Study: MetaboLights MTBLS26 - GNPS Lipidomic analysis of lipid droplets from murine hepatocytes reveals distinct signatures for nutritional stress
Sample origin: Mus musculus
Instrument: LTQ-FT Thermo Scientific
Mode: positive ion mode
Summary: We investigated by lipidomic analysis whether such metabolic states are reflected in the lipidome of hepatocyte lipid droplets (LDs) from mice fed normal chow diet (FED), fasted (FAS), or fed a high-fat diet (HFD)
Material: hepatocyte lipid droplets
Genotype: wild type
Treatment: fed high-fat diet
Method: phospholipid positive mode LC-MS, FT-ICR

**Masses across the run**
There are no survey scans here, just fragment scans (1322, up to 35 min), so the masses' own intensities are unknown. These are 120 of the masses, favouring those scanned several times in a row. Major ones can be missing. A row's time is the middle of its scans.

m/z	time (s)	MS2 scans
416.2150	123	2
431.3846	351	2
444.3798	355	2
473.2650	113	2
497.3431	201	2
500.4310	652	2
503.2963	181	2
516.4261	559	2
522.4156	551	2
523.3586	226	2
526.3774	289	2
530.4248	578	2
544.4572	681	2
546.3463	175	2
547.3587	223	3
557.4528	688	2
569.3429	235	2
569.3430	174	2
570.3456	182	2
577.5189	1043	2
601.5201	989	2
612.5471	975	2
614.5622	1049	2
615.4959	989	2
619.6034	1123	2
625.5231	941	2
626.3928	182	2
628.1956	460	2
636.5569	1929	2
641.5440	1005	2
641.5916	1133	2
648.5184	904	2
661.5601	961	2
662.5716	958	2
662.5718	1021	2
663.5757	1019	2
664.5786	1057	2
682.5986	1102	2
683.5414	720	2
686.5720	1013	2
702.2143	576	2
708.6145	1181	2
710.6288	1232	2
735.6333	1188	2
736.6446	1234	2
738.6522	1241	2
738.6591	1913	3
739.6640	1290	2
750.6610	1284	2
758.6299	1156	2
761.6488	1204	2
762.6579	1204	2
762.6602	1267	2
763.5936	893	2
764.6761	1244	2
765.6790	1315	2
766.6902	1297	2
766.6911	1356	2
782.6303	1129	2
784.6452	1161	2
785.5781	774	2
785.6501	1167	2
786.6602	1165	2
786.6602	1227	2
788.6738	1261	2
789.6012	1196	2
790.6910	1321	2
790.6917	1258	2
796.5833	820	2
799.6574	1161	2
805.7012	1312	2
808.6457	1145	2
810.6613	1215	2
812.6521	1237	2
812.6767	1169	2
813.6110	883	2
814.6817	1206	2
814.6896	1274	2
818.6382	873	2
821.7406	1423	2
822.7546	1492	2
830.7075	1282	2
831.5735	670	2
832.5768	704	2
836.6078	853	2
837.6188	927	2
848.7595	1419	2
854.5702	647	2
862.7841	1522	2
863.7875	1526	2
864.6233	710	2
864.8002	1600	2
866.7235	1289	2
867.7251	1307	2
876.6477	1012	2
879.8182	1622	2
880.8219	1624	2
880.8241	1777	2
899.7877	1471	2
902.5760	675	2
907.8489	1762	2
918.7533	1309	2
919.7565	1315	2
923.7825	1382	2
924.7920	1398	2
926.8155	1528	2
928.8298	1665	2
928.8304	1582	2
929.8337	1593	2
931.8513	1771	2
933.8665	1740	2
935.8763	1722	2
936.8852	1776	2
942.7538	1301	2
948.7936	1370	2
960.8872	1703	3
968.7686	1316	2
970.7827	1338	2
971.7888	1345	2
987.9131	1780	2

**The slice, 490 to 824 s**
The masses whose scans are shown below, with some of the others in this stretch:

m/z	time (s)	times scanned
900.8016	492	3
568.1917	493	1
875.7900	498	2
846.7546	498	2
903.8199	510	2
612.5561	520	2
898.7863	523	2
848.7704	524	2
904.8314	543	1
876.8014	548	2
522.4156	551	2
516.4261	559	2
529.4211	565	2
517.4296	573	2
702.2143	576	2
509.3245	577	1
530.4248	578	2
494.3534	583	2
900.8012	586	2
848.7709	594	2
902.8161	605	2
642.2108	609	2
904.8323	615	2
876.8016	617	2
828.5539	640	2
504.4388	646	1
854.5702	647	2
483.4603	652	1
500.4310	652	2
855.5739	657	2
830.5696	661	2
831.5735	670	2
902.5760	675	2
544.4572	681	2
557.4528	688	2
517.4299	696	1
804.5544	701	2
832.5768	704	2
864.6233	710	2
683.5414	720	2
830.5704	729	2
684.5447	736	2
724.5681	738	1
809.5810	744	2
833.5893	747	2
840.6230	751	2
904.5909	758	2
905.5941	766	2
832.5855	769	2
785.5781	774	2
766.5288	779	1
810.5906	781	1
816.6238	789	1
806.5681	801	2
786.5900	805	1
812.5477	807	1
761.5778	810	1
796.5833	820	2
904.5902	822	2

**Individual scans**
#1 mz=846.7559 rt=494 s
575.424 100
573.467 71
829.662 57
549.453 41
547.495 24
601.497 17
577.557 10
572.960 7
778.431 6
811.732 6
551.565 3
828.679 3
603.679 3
Tentative composition C53H100NO6+. A better scan would help confirm this. Some main peaks are unassigned, so the spectrum may be mixed.

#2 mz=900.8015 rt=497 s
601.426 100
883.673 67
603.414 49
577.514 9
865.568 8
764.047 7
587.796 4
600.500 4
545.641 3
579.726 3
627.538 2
Tentative composition C57H106NO6+. Some main peaks are unassigned, so the spectrum may be mixed.

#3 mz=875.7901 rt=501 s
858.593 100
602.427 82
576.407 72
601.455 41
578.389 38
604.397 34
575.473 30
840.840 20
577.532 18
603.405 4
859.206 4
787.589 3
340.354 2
Tentative composition C55H104NO6+. The selected precursor is its M+1 isotope peak.

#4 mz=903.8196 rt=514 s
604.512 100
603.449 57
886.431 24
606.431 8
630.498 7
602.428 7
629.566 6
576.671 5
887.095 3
Tentative composition C57H108NO6+.

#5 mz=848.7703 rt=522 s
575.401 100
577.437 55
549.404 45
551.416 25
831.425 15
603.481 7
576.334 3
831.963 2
Tentative composition C53H102NO6+. Some main peaks are unassigned, so the spectrum may be mixed.

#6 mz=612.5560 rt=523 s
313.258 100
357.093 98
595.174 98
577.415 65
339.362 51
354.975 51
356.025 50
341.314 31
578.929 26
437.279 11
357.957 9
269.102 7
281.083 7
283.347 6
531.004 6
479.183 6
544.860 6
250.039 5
Tentative composition C37H74NO5+. A better scan would help confirm this. Some main peaks are unassigned, so the spectrum may be mixed.

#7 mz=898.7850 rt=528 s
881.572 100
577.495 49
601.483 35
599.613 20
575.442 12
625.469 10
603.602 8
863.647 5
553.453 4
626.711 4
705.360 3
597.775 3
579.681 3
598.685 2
Tentative composition C57H104NO6+. Some main peaks are unassigned, so the spectrum may be mixed.

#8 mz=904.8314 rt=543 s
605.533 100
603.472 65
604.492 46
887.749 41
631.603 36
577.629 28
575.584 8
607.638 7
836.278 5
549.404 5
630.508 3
Tentative composition C57H110NO6+.
Annotated peaks:
- 631.603 C42H79O3+
- 607.638 C41H83O2+
- 577.629 C40H81O+

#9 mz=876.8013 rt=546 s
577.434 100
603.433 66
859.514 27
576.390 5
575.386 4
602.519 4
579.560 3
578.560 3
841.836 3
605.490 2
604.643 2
Tentative composition C55H106NO6+. A better scan would help confirm this. Some main peaks are unassigned, so the spectrum may be mixed.

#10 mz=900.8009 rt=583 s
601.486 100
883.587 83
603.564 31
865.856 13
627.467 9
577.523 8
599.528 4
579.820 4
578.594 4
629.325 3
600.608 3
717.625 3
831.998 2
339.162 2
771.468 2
Tentative composition C57H106NO6+.
Annotated peaks:
- 601.486 C38H65O5+
- 577.523 C37H69O4+

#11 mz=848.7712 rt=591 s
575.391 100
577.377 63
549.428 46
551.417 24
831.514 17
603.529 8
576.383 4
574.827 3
Tentative composition C53H102NO6+. Some main peaks are unassigned, so the spectrum may be mixed.

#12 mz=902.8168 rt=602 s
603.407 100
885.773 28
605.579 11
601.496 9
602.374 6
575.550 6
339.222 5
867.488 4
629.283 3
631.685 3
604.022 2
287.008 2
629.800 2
Tentative composition C57H108NO6+. Some main peaks are unassigned, so the spectrum may be mixed.

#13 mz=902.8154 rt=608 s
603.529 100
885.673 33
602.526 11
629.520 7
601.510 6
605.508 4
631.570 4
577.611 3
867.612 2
Ion C57H108NO6+, likely [M+NH4]+ of C57H104O6; structure open. Class: Glycerolipids.
Annotated peaks:
- 631.570 C41H75O4+
- 603.529 C39H71O4+

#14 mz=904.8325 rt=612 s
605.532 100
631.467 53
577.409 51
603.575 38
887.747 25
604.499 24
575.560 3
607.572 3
Tentative composition C57H110NO6+. Some main peaks are unassigned, so the spectrum may be mixed.

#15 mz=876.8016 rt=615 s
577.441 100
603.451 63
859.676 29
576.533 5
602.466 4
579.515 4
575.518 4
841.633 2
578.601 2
Tentative composition C55H106NO6+. Some main peaks are unassigned, so the spectrum may be mixed.

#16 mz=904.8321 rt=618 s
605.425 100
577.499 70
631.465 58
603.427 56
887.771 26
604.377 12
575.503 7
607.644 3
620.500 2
Tentative composition C57H110NO6+. Some main peaks are unassigned, so the spectrum may be mixed.

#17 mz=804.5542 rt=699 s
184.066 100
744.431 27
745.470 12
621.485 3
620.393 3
Tentative composition C44H80NNaO8P+.

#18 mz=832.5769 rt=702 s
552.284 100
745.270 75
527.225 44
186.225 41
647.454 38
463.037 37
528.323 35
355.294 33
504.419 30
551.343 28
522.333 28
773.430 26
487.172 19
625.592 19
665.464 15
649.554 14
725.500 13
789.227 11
Tentative composition C48H81NO8P+. The selected precursor is its M+2 isotope peak.

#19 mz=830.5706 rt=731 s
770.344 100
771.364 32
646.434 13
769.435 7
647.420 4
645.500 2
Tentative composition C48H81NO8P+. Some main peaks are unassigned, so the spectrum may be mixed.

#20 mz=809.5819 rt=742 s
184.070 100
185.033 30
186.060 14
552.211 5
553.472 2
Tentative composition C45H82N2O8P+.

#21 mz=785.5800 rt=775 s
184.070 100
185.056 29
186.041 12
Tentative composition C43H82N2O8P+.

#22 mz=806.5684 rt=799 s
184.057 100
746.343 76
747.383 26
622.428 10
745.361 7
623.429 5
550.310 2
Tentative composition C46H81NO8P+. A better scan would help confirm this.

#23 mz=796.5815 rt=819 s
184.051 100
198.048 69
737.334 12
Tentative composition C45H83NO8P+.

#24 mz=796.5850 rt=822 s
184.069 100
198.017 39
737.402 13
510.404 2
Tentative composition C45H83NO8P+. Some main peaks are unassigned, so the spectrum may be mixed.

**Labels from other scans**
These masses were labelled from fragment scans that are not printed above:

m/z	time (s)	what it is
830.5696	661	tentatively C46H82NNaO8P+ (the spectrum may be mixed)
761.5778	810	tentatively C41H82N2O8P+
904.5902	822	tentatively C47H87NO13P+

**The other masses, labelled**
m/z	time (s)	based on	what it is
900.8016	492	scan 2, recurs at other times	tentatively C57H106NO6+ (the spectrum may be mixed) (perhaps background, or a peak's tail)
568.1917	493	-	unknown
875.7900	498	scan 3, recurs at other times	perhaps an isotope peak of C55H104NO6+ (perhaps background, or a peak's tail)
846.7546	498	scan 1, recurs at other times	tentatively C53H100NO6+ (the spectrum may be mixed) (perhaps background, or a peak's tail)
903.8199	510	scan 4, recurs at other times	perhaps an isotope peak of C57H108NO6+ (perhaps background, or a peak's tail)
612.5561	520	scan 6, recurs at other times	tentatively C37H74NO5+ (the spectrum may be mixed) (perhaps background, or a peak's tail)
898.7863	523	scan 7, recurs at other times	tentatively C57H104NO6+ (the spectrum may be mixed) (perhaps background, or a peak's tail)
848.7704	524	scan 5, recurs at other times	tentatively C53H102NO6+ (the spectrum may be mixed) (perhaps background, or a peak's tail)
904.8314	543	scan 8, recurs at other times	tentatively C57H110NO6+ (perhaps background, or a peak's tail)
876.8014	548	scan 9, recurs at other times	tentatively C55H106NO6+ (the spectrum may be mixed) (perhaps background, or a peak's tail)
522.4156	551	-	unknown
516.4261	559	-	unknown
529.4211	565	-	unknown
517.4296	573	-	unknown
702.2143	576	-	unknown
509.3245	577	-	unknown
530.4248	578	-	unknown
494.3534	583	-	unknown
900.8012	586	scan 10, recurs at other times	tentatively C57H106NO6+ (perhaps background, or a peak's tail)
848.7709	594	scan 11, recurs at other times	tentatively C53H102NO6+ (the spectrum may be mixed) (perhaps background, or a peak's tail)
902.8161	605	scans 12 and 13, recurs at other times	probably C57H104O6 [M+NH4]+ (perhaps background, or a peak's tail)
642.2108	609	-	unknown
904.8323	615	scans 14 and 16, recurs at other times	tentatively C57H110NO6+ (the spectrum may be mixed) (perhaps background, or a peak's tail)
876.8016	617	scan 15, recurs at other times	tentatively C55H106NO6+ (the spectrum may be mixed) (perhaps background, or a peak's tail)
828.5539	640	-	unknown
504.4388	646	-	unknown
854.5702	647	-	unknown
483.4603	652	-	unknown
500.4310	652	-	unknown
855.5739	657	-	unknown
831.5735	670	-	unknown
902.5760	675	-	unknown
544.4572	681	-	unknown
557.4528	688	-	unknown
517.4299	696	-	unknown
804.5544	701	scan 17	tentatively C44H80NNaO8P+
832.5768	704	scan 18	perhaps an isotope peak of C48H81NO8P+
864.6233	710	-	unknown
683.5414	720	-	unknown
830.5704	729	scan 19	tentatively C48H81NO8P+ (the spectrum may be mixed)
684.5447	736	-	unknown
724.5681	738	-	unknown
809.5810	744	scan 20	tentatively C45H82N2O8P+
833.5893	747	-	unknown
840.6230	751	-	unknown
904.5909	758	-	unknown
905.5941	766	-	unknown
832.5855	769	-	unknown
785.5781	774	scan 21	tentatively C43H82N2O8P+
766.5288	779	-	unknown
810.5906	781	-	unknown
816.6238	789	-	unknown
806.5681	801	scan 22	tentatively C46H81NO8P+
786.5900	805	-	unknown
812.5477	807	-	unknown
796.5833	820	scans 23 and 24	tentatively C45H83NO8P+